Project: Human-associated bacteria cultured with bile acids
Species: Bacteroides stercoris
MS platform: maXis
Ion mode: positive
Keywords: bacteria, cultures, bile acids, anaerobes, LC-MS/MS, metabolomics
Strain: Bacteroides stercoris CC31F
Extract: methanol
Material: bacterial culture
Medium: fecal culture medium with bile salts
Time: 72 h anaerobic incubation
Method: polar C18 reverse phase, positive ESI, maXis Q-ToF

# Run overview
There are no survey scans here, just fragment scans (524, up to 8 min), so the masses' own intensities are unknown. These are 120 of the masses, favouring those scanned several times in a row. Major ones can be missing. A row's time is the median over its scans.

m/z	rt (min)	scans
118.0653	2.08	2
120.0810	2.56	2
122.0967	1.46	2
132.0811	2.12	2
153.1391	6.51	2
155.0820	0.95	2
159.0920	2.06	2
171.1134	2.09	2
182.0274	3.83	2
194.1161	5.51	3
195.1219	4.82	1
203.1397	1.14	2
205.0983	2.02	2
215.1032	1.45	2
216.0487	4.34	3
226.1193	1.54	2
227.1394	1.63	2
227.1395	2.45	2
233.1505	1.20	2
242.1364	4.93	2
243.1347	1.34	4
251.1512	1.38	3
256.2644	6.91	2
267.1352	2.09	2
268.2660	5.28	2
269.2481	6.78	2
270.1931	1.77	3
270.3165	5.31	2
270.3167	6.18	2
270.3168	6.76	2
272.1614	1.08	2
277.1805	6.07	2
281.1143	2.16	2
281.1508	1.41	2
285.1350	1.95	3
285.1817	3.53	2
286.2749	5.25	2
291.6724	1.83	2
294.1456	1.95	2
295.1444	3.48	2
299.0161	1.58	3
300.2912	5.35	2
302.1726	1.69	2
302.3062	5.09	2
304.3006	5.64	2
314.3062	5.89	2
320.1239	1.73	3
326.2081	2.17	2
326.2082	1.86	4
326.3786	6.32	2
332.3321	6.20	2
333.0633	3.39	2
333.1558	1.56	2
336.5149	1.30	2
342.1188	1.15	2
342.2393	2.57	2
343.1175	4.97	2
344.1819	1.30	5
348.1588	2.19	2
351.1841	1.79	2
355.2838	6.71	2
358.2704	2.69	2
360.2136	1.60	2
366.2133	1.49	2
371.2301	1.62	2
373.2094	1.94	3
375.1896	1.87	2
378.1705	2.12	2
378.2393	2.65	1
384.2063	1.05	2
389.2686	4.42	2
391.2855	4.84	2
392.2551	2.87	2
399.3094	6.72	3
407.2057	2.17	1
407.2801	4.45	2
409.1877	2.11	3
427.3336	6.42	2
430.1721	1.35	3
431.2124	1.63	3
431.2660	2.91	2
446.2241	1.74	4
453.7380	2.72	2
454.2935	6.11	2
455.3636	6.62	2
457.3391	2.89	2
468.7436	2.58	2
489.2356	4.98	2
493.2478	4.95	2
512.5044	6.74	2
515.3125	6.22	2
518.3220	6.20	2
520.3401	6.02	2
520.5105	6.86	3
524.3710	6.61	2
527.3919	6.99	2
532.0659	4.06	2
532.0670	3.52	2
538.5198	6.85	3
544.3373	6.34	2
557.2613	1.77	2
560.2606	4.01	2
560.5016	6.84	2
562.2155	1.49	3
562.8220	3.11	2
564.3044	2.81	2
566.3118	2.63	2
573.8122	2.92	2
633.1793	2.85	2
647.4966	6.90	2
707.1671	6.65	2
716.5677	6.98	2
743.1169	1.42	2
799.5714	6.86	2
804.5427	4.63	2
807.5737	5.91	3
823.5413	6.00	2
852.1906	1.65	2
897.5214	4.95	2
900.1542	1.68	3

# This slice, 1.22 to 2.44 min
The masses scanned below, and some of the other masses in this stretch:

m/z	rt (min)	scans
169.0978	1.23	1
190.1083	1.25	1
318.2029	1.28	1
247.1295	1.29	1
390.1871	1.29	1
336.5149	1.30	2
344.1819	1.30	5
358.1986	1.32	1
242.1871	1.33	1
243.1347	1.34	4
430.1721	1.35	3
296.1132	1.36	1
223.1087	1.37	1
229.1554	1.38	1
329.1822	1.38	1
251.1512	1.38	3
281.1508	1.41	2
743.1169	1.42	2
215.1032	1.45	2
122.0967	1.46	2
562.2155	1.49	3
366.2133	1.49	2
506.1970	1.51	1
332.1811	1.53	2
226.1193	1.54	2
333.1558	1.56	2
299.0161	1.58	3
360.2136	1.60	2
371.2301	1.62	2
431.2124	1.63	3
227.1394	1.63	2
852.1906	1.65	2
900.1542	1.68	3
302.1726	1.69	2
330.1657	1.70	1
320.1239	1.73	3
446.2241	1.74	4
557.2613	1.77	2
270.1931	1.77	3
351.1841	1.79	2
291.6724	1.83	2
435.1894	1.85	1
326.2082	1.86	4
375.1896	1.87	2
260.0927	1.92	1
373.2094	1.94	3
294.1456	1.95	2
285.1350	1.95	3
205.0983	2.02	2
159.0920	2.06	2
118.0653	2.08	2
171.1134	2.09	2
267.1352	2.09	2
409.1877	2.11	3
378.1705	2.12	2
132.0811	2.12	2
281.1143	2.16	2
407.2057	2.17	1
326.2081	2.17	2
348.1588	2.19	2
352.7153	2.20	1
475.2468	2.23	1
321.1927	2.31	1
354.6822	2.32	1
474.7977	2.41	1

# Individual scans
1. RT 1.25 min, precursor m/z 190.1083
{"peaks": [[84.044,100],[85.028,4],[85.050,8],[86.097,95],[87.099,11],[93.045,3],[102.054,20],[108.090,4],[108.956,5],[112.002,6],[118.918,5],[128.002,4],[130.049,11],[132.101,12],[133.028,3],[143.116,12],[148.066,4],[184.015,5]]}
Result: Composition C8H16NO4+; not identified further. A better scan would help confirm this.
Peak assignments: 130.049 C5H8NO3+ loss of C3H8O; 86.097 C5H12N+ loss of C3H4O4; 84.044 C4H6NO+ loss of C4H10O3

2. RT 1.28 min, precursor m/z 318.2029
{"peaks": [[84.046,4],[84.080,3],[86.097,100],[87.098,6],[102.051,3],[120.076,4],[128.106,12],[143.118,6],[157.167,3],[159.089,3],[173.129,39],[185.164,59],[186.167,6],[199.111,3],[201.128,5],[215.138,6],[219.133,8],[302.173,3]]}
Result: Ion C14H28N3O5+, likely [M+H]+ of C14H27N3O5; structure open.
Peak assignments: 219.133 C9H19N2O4+ loss of C5H9NO; 215.138 C10H19N2O3+ loss of C4H9NO2; 185.164 C10H21N2O+ loss of C4H7NO4; 173.129 C8H17N2O2+ loss of C6H11NO3; 143.118 C7H15N2O+ loss of C7H13NO4; 128.106 C7H14NO+ loss of C7H14N2O4; 86.097 C5H12N+
Chance of each structure for C14H27N3O5 [M+H]+: 0.07 Val-Leu-Ser, CC(C)CC(NC(=O)C(N)C(C)C)C(=O)NC(CO)C(=O)O; 0.04 Leu-Ser-Val, CC(C)CC(N)C(=O)NC(CO)C(=O)NC(C(=O)O)C(C)C; 0.04 Ser-Leu-Val, CC(C)CC(NC(=O)C(N)CO)C(=O)NC(C(=O)O)C(C)C; 0.03 Val-Ile-Ser, CCC(C)C(NC(=O)C(N)C(C)C)C(=O)NC(CO)C(=O)O; 0.82 something else

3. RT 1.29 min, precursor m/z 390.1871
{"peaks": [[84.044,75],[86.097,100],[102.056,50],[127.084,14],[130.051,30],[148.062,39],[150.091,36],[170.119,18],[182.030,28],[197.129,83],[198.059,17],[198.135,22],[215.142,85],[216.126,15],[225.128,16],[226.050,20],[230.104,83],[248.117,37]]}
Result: Tentatively Glu-Leu-Glu, CC(C)CC(NC(=O)C(N)CCC(=O)O)C(=O)NC(CCC(=O)O)C(=O)O or a related isomer (C16H27N3O8, [M+H]+). A better scan would help confirm this.
Peak assignments: 248.117 C13H16N2O3+•; 230.104 C10H16NO5+ loss of C6H12N2O3; 225.128 C14H15N3+•; 216.126 C13H16N2O+•; 215.142 C15H19O+; 197.129 C10H17N2O2+ loss of C6H11NO6; 182.030 C4H8NO7+; 150.091 C9H12NO+; 130.051 C5H8NO3+; 102.056 C4H8NO2+; 86.097 C5H12N+; 84.044 C4H6NO+

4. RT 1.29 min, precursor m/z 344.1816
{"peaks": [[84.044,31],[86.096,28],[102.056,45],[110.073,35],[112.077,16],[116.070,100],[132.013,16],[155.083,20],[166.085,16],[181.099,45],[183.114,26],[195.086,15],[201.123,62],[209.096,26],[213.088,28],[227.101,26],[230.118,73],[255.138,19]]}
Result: Ion formula probably C15H26N3O6+.
Peak assignments: 255.138 C15H17N3O+•; 230.118 C14H16NO2+; 213.088 C9H13N2O4+ loss of C6H13NO2; 209.096 C13H11N3+•; 201.123 C9H17N2O3+ loss of C6H9NO3; 195.086 C7H15O6+ loss of C8H11N3; 183.114 C9H15N2O2+ loss of C6H11NO4; 166.085 C9H12NO2+ loss of C6H14N2O4; 112.077 C6H10NO+; 102.056 C4H8NO2+; 86.096 C5H12N+; 84.044 C4H6NO+
Chance of each structure for C15H25N3O6 [M+H]+: 0.08 Glu-Val-Pro, CC(C)C(NC(=O)C(N)CCC(=O)O)C(=O)N1CCCC1C(=O)O; 0.05 Asp-Leu-Pro, CC(C)CC(NC(=O)C(N)CC(=O)O)C(=O)N1CCCC1C(=O)O; 0.04 Leu-Asp-Pro, CC(C)CC(N)C(=O)NC(CC(=O)O)C(=O)N1CCCC1C(=O)O; 0.83 something else

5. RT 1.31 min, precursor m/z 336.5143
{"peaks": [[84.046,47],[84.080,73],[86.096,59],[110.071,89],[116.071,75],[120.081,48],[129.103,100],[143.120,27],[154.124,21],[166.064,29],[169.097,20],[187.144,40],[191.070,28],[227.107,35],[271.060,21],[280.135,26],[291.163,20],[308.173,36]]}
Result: By mass alone: 120.081 C8H10N+, 116.071 C5H10NO2+, 110.071 C5H8N3+, 86.096 C5H12N+, 84.080 C5H10N+. Possible markers: 120.081 (phenylalanine immonium), 110.071 (histidine immonium), 86.096 (leucine or isoleucine immonium). No confident formula. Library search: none.

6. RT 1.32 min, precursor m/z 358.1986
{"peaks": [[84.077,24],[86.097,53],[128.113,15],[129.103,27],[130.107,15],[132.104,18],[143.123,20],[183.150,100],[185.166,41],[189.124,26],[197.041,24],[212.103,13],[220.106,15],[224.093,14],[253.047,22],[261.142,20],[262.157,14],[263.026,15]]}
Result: Ion formula probably C16H28N3O6+. A better scan would help confirm this.
Peak assignments: 262.157 C14H20N3O2+; 224.093 C11H14NO4+ loss of C5H14N2O2; 212.103 C9H14N3O3+ loss of C7H14O3; 189.124 C8H17N2O3+ loss of C8H11NO3; 185.166 C10H21N2O+ loss of C6H7NO5; 183.150 C10H19N2O+ loss of C6H9NO5; 129.103 C6H13N2O+; 86.097 C5H12N+

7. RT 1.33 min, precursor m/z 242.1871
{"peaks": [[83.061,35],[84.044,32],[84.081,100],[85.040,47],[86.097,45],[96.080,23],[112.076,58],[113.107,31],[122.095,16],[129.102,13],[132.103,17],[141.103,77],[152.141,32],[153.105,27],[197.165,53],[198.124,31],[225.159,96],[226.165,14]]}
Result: Ion formula probably C12H24N3O2+. A better scan would help confirm this.
Peak assignments: 225.159 C12H21N2O2+ loss of NH3; 198.124 C9H16N3O2+ loss of C3H8; 197.165 C11H21N2O+ loss of CH3NO; 141.103 C7H13N2O+ loss of C5H11NO; 132.103 C6H14NO2+ loss of C6H10N2; 129.102 C6H13N2O+ loss of C6H11NO; 113.107 C6H13N2+ loss of C6H11NO2; 112.076 C6H10NO+ loss of C6H14N2O; 96.080 C6H10N+ loss of C6H14N2O2; 86.097 C5H12N+ loss of C7H12N2O2; 85.040 C3H5N2O+ loss of C9H19NO; 84.081 C5H10N+ loss of C7H14N2O2; 84.044 C4H6NO+ loss of C8H18N2O; 83.061 C4H7N2+ loss of C8H17NO2
Chance of each structure: 0.26 3-(4-aminobutyl)-6-(2-methylpropyl)piperazine-2,5-dione, CC(C)CC1NC(=O)C(CCCCN)NC1=O as [M+H]+; 0.04 3-(4-aminobutyl)-6-[(2S)-butan-2-yl]piperazine-2,5-dione, CCC(C)C1NC(=O)C(CCCCN)NC1=O as [M+H]+ (in silico); 0.03 H-Lys-Leu-OH, CC(C)CC(NC(=O)C(N)CCCCN)C(=O)O as [M+H-H2O]+; 0.67 something else

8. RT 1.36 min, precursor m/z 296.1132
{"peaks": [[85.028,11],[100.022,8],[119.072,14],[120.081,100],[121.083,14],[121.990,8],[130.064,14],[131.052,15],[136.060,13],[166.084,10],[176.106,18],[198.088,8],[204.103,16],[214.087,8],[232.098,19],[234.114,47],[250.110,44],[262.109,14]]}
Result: Likely 2-[[(1R)-1-carboxy-2-phenylethyl]amino]pentanedioic acid, O=C(O)CCC(NC(Cc1ccccc1)C(=O)O)C(=O)O or a close isomer (C14H17NO6, [M+H]+).
Peak assignments: 234.114 C13H16NO3+ loss of CH2O3; 232.098 C13H14NO3+ loss of CH2O2 + H2O; 214.087 C13H12NO2+; 204.103 C12H14NO2+ loss of C2H4O4; 176.106 C11H14NO+ loss of C3H4O5; 136.060 C4H10NO4+ loss of C10H8O2; 130.064 C9H8N+ loss of C5H10O6; 120.081 C8H10N+ loss of C6H8O6; 85.028 C4H5O2+
Chance of each structure: 0.19 2-[[(1R)-1-carboxy-2-phenylethyl]amino]pentanedioic acid, O=C(O)CCC(NC(Cc1ccccc1)C(=O)O)C(=O)O as [M+H]+; 0.10 O=C(O)C(Cc1ccccc1)NC1(O)OC(CO)C(O)C1O as [M+H-H2O]+; 0.05 O=C(O)CCC(O)C(=O)NC(Cc1ccccc1)C(=O)O as [M+H]+ (in silico); 0.66 something else

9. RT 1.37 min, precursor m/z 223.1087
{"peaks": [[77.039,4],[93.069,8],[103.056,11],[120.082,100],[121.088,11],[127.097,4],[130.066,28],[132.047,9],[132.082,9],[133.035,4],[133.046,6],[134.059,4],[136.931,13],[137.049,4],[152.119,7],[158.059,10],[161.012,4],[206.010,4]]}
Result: Ion C11H15N2O3+, likely [M+H]+ of C11H14N2O3; structure open.
Peak assignments: 158.059 C10H8NO+; 130.066 C9H8N+ loss of C2H7NO3; 120.082 C8H10N+ loss of C3H5NO3; 93.069 C7H9+ loss of C4H6N2O3
Chance of each structure for C11H14N2O3 [M+H]+: 0.18 Glycyl-phenylalanine, NCC(=O)NC(Cc1ccccc1)C(=O)O; 0.82 something else

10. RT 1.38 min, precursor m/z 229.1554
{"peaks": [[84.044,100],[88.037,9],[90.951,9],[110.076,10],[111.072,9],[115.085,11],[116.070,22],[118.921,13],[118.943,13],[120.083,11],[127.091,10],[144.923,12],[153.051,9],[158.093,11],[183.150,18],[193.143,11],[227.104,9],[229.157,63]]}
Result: Mass differences fit CH2O2 to 183.150. Tentative formulas, best first: C11H21N2O3+ 0.55. The first would be C11H20N2O3 as [M+H]+. Assuming C11H21N2O3+: fragment formulas: 183.150 C10H19N2O+, 116.070 C5H10NO2+, 84.044 C4H6NO+. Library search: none.

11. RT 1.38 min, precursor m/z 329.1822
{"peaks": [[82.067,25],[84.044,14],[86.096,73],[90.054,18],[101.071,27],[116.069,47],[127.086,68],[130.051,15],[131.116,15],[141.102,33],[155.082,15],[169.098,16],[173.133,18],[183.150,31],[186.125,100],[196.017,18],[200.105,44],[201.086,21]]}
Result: Ion formula probably C14H25N4O5+.
Peak assignments: 183.150 C10H19N2O+ loss of C4H6N2O4; 169.098 C8H13N2O2+ loss of C6H12N2O3; 155.082 C7H11N2O2+ loss of C7H14N2O3; 141.102 C7H13N2O+ loss of C7H12N2O4; 130.051 C5H8NO3+ loss of C9H17N3O2; 127.086 C6H11N2O+; 101.071 C4H9N2O+; 90.054 C3H8NO2+; 86.096 C5H12N+; 84.044 C4H6NO+
Chance of each structure for C14H24N4O5 [M+H]+: 0.15 Asn-Val-Pro, CC(C)C(NC(=O)C(N)CC(N)=O)C(=O)N1CCCC1C(=O)O; 0.85 something else

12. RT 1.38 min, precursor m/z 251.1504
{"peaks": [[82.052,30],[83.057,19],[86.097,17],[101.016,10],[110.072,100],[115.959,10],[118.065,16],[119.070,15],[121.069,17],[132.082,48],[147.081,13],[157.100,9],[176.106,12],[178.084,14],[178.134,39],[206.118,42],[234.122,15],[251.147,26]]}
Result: Ion C12H19N4O2+, likely [M+H]+ of C12H18N4O2; structure open.
Peak assignments: 178.134 C10H16N3+ loss of C2H3NO2; 176.106 C9H12N4+•; 147.081 C10H11O+ loss of C2H8N4O; 132.082 C9H10N+ loss of C3H9N3O2; 118.065 C8H8N+ loss of C4H11N3O2; 110.072 C5H8N3+ loss of C7H11NO2; 86.097 C5H12N+ loss of C7H7N3O2
Chance of each structure for C12H18N4O2 [M+H]+: 0.15 Cyclo(histidyl-leucyl), CC(C)CC1NC(=O)C(Cc2cnc[nH]2)NC1=O; 0.03 CCC(C)C1NC(=O)C(Cc2cnc[nH]2)NC1=O (in silico); 0.03 3-tert-butyl-6-(1H-imidazol-5-ylmethyl)piperazine-2,5-dione, CC(C)(C)C1NC(=O)C(Cc2cnc[nH]2)NC1=O; 0.79 something else

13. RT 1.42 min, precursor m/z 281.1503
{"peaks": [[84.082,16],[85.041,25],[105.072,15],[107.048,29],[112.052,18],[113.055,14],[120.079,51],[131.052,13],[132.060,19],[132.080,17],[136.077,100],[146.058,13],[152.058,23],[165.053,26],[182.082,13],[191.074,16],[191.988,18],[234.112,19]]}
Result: Composition C14H21N2O4+; not identified further. A better scan would help confirm this.

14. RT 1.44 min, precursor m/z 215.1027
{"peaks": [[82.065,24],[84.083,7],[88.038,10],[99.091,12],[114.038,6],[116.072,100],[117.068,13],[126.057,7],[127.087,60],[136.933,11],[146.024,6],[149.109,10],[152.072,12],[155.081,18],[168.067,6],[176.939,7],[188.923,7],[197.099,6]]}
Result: Ion C9H15N2O4+, likely [M+H]+ of C9H14N2O4; structure open. Class: Carboxylic acids and derivatives.
Peak assignments: 155.081 C7H11N2O2+ loss of C2H4O2; 127.087 C6H11N2O+ loss of C3H4O3; 116.072 C5H10NO2+ loss of C4H5NO2; 99.091 C5H11N2+ loss of C4H4O4; 82.065 C5H8N+ loss of C4H7NO4

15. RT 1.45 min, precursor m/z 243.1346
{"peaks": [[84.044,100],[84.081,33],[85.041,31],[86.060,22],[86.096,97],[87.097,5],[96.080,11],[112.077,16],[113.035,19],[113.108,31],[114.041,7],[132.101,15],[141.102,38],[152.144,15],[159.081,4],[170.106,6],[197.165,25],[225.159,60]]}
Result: Ion C11H19N2O4+, likely [M+H]+ of C11H18N2O4; structure open.
Peak assignments: 152.144 C10H18N+ loss of CHNO4; 141.102 C7H13N2O+ loss of C4H6O3; 113.108 C6H13N2+ loss of C5H6O4; 113.035 C4H5N2O2+ loss of C7H14O2; 96.080 C6H10N+ loss of C5H9NO4; 86.096 C5H12N+ loss of C6H7NO4; 86.060 C4H8NO+ loss of C7H11NO3; 84.081 C5H10N+ loss of C6H9NO4; 84.044 C4H6NO+ loss of C7H13NO3

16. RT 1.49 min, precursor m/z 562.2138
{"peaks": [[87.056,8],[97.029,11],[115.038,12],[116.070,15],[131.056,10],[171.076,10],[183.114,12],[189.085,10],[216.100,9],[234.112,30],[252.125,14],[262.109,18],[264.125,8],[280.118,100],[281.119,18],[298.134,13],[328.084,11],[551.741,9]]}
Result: Ion formula probably C24H36NO14+. A better scan would help confirm this.
Peak assignments: 298.134 C22H18O+•; 280.118 C14H18NO5+; 264.125 C14H18NO4+; 262.109 C14H16NO4+; 234.112 C13H16NO3+; 116.070 C5H10NO2+; 97.029 C5H5O2+

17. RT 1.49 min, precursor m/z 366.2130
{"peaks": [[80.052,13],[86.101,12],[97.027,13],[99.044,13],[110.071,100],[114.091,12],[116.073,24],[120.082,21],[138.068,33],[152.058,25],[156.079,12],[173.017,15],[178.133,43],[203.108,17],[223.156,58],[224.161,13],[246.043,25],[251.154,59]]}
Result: Ion formula probably C17H28N5O4+.
Peak assignments: 223.156 C11H19N4O+ loss of C6H9NO3; 203.108 C13H15O2+ loss of C4H13N5O2; 178.133 C10H16N3+ loss of C7H12N2O4; 152.058 C5H6N5O+; 138.068 C8H10O2+•; 114.091 C6H12NO+; 110.071 C5H8N3+; 99.044 C5H7O2+; 97.027 C3H3N3O+•
Chance of each structure for C17H27N5O4 [M+H]+: 0.16 CCC(C)C(N)C(=O)NC(Cc1cnc[nH]1)C(=O)N1CCCC1C(=O)O; 0.14 CCC(C)C(NC(=O)C(N)Cc1cnc[nH]1)C(=O)N1CCCC1C(=O)O; 0.12 CC(C)CC(NC(=O)C(N)Cc1cnc[nH]1)C(=O)N1CCCC1C(=O)O; 0.06 CC(C)CC(N)C(=O)NC(Cc1cnc[nH]1)C(=O)N1CCCC1C(=O)O; 0.52 something else

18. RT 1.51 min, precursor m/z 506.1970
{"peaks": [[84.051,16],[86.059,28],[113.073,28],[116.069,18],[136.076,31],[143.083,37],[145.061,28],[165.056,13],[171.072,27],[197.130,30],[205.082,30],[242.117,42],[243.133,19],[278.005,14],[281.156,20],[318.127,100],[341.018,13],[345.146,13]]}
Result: By mass alone: 145.061 C5H9N2O3+. No confident formula. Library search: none.

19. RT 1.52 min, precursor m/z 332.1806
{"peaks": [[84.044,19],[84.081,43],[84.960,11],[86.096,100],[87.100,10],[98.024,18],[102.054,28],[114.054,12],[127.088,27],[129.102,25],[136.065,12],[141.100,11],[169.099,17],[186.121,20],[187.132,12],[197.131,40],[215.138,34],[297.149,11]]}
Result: Ion C14H26N3O6+, likely [M+H]+ of C14H25N3O6; structure open. A better scan would help confirm this.
Peak assignments: 215.138 C10H19N2O3+ loss of C4H7NO3; 187.132 C10H19O3+ loss of C4H7N3O3; 129.102 C6H13N2O+; 127.088 C6H11N2O+; 102.054 C4H8NO2+; 98.024 C4H4NO2+; 86.096 C5H12N+; 84.081 C5H10N+; 84.044 C4H6NO+
Chance of each structure for C14H25N3O6 [M+H]+: 0.15 Ile-Glu-Ala, CCC(C)C(N)C(=O)NC(CCC(=O)O)C(=O)NC(C)C(=O)O; 0.03 Glu-Ala-Leu, CC(C)CC(NC(=O)C(C)NC(=O)C(N)CCC(=O)O)C(=O)O; 0.03 Ala-Glu-Ile, CCC(C)C(NC(=O)C(CCC(=O)O)NC(=O)C(C)N)C(=O)O; 0.79 something else

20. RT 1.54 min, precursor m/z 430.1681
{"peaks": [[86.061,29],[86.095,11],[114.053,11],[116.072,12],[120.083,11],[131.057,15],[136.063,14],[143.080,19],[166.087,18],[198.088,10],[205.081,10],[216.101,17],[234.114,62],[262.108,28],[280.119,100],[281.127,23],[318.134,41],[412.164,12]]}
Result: Ion C19H28NO10+, likely [M+H]+ of C19H27NO10; structure open. A better scan would help confirm this.
Peak assignments: 318.134 C17H20NO5+; 281.127 C14H19NO5+•; 280.119 C14H18NO5+ loss of C5H10O5; 262.108 C14H16NO4+ loss of C5H12O6; 234.114 C13H16NO3+ loss of C6H12O7; 216.101 C13H14NO2+; 198.088 C10H14O4+•; 166.087 C9H12NO2+; 116.072 C5H10NO2+; 86.061 C4H8NO+

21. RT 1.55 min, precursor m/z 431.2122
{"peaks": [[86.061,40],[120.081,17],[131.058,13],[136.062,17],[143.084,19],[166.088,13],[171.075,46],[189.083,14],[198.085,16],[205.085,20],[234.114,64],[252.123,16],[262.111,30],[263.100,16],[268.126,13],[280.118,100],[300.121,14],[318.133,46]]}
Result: By mass alone: 120.081 C8H10N+, 86.061 C4H8NO+. Possible markers: 120.081 (phenylalanine immonium). No confident formula. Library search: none.

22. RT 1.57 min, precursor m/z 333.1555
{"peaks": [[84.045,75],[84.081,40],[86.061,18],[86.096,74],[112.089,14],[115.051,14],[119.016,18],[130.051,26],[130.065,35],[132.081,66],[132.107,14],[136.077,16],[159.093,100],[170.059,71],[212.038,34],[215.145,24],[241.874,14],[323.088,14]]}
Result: Ion formula probably C16H21N4O4+. Class: Carboxylic acids and derivatives.
Peak assignments: 170.059 C11H8NO+ loss of C5H13N3O3; 159.093 C10H11N2+ loss of C6H10N2O4; 132.081 C9H10N+; 130.065 C9H8N+; 130.051 C5H8NO3+; 115.051 C4H7N2O2+; 86.096 C5H12N+; 86.061 C4H8NO+; 84.081 C5H10N+; 84.045 C4H6NO+
Chance of each structure for C16H20N4O4 [M+H]+: 0.20 tryptophylglutamine, NC(=O)CCC(NC(=O)C(N)Cc1c[nH]c2ccccc12)C(=O)O; 0.07 Tryptophyl-Gamma-glutamate, NC(CCC(=O)NC(=O)C(N)Cc1c[nH]c2ccccc12)C(=O)O; 0.06 Glutaminyl-tryptophan, NC(=O)CCC(N)C(=O)NC(Cc1c[nH]c2ccccc12)C(=O)O; 0.67 something else

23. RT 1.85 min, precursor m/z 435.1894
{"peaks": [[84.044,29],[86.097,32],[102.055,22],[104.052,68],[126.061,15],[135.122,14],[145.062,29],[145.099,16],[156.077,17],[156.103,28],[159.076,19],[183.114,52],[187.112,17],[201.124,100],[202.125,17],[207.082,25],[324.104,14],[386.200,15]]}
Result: By mass alone: 159.076 C6H11N2O3+, 102.055 C4H8NO2+, 86.097 C5H12N+, 84.044 C4H6NO+. Possible markers: 84.044 (glutamate or glutamine fragment). No confident formula. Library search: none.

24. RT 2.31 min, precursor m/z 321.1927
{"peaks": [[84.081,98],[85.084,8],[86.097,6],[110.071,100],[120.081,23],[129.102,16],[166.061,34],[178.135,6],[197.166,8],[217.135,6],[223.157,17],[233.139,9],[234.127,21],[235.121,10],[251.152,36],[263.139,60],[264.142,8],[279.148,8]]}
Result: By mass alone: 120.081 C8H10N+, 86.097 C5H12N+, 84.081 C5H10N+. Possible markers: 120.081 (phenylalanine immonium), 84.081 (lysine or pipecolate immonium). Tentative formulas, best first: C16H25N4O3+ 0.27. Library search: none.

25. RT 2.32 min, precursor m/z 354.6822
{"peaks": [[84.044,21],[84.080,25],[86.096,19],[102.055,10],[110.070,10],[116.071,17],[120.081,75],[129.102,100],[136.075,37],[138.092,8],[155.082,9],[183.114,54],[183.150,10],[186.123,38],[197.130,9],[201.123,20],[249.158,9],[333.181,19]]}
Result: By mass alone: 120.081 C8H10N+, 116.071 C5H10NO2+, 102.055 C4H8NO2+, 86.096 C5H12N+, 84.080 C5H10N+, 84.044 C4H6NO+. Possible markers: 120.081 (phenylalanine immonium), 86.096 (leucine or isoleucine immonium), 84.080 (lysine or pipecolate immonium). No confident formula. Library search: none.

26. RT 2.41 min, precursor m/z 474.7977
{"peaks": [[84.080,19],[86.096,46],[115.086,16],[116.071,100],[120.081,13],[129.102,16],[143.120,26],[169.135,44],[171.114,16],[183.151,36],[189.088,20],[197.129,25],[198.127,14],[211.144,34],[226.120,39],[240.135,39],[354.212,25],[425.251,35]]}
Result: By mass alone: 169.135 C9H17N2O+, 120.081 C8H10N+, 116.071 C5H10NO2+, 115.086 C5H11N2O+, 86.096 C5H12N+, 84.080 C5H10N+. Possible markers: 86.096 (leucine or isoleucine immonium), 84.080 (lysine or pipecolate immonium). No confident formula. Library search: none.

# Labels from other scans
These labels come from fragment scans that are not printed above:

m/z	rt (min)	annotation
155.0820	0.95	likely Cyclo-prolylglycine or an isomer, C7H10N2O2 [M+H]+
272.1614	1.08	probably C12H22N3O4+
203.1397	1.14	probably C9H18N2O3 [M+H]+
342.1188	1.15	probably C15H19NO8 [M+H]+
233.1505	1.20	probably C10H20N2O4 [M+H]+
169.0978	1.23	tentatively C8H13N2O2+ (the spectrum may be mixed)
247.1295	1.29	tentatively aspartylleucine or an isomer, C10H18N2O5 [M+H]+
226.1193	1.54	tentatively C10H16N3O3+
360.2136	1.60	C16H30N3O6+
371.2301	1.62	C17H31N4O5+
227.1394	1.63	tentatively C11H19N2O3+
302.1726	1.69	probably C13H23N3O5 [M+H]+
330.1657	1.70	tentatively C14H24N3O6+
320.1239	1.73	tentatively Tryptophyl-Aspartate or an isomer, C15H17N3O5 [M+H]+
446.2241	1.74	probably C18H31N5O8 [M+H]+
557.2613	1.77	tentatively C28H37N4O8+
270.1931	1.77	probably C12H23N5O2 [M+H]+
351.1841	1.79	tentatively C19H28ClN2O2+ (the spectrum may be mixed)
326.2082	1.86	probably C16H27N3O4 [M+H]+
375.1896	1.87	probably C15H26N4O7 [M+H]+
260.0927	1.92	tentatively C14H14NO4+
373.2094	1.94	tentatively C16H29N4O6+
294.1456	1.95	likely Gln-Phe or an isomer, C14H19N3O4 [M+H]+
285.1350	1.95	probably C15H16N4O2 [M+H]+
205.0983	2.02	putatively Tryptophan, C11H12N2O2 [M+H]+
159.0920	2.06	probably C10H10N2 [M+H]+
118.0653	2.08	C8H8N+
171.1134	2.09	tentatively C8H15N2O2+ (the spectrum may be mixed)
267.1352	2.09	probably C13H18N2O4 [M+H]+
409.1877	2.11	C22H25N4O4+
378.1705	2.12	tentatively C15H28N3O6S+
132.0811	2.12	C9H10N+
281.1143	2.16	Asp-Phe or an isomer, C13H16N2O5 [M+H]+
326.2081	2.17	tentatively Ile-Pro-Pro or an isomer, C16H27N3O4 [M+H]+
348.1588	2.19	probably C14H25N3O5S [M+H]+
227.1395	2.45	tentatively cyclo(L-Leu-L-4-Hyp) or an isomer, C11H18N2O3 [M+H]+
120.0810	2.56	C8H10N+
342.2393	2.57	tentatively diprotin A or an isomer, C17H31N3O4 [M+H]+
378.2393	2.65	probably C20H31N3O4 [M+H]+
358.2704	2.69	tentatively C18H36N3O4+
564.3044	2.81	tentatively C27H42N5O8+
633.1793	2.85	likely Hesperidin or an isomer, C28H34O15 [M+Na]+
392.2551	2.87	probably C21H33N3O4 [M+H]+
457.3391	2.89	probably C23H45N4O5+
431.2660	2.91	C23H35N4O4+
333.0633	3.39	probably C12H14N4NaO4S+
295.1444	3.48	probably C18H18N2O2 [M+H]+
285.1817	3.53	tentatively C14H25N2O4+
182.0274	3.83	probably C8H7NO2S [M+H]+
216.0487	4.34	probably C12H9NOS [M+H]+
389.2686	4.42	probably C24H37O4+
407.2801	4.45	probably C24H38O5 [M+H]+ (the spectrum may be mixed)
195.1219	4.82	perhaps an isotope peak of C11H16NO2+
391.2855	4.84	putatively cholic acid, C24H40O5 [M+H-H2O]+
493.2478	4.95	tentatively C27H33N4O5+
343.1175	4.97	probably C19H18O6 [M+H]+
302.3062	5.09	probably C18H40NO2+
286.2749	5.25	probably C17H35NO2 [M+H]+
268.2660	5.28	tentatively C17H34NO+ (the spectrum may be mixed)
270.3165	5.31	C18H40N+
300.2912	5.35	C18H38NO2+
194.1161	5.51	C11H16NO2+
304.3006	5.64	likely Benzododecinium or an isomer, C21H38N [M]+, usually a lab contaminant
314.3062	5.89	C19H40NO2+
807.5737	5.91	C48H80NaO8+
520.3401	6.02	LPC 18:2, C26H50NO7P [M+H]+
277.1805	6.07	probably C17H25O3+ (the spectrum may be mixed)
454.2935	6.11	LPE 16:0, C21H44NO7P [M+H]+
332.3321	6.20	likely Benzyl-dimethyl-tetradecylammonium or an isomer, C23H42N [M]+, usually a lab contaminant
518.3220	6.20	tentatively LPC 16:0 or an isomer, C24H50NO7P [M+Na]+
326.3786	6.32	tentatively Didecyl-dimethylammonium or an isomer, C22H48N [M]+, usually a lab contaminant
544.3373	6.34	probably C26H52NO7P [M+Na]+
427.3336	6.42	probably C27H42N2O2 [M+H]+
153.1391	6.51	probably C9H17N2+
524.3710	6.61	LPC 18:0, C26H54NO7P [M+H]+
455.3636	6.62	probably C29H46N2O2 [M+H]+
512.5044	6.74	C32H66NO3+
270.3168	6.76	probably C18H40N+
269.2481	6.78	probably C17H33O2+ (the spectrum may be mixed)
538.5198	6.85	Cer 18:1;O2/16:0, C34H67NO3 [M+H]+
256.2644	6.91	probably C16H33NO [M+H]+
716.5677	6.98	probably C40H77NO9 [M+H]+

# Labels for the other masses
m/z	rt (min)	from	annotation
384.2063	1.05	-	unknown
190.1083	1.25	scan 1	probably C8H16NO4+
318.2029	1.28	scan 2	probably C14H27N3O5 [M+H]+
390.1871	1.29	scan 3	tentatively Glu-Leu-Glu or an isomer, C16H27N3O8 [M+H]+
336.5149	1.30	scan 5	unknown
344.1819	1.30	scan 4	tentatively C15H26N3O6+
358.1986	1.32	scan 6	tentatively C16H28N3O6+
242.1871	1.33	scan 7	tentatively C12H24N3O2+
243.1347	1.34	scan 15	probably C11H18N2O4 [M+H]+
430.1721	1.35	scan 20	probably C19H27NO10 [M+H]+
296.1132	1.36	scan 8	likely 2-[[(1R)-1-carboxy-2-phenylethyl]amino]pentanedioic acid or an isomer, C14H17NO6 [M+H]+
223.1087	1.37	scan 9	probably C11H14N2O3 [M+H]+
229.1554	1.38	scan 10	unknown
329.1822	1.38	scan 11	tentatively C14H25N4O5+
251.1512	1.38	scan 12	probably C12H18N4O2 [M+H]+
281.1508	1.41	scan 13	probably C14H21N2O4+
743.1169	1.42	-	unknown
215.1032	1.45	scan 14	probably C9H14N2O4 [M+H]+
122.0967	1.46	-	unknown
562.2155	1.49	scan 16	tentatively C24H36NO14+
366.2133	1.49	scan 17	tentatively C17H28N5O4+
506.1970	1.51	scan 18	unknown
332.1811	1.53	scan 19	probably C14H25N3O6 [M+H]+
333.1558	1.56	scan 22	tentatively C16H21N4O4+
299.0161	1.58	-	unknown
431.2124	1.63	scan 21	unknown
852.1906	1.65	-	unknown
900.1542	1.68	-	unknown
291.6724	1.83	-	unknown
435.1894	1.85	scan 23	unknown
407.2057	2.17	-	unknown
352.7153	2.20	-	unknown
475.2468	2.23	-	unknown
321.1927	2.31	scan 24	unknown
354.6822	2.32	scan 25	unknown
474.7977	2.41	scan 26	unknown
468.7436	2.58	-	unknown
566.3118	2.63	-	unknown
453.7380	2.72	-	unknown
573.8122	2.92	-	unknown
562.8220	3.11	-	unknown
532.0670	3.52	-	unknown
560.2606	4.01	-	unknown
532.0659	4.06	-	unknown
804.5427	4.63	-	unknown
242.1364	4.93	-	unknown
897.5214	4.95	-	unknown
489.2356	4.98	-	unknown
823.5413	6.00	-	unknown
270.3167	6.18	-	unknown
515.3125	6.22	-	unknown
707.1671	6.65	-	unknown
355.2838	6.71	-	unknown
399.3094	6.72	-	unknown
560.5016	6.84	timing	probably [M+Na]+ of the molecule that gives 538.5198 (Cer 18:1;O2/16:0)
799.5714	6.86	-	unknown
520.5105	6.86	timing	probably [M+H-H2O]+ of the molecule that gives 538.5198 (Cer 18:1;O2/16:0)
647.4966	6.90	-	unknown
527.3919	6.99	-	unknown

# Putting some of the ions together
- At 6.85 min, 3 masses probably come from one molecule, Cer 18:1;O2/16:0 (C34H67NO3): 538.5198 [M+H]+, 560.5016 [M+Na]+ and 520.5105 [M+H-H2O]+.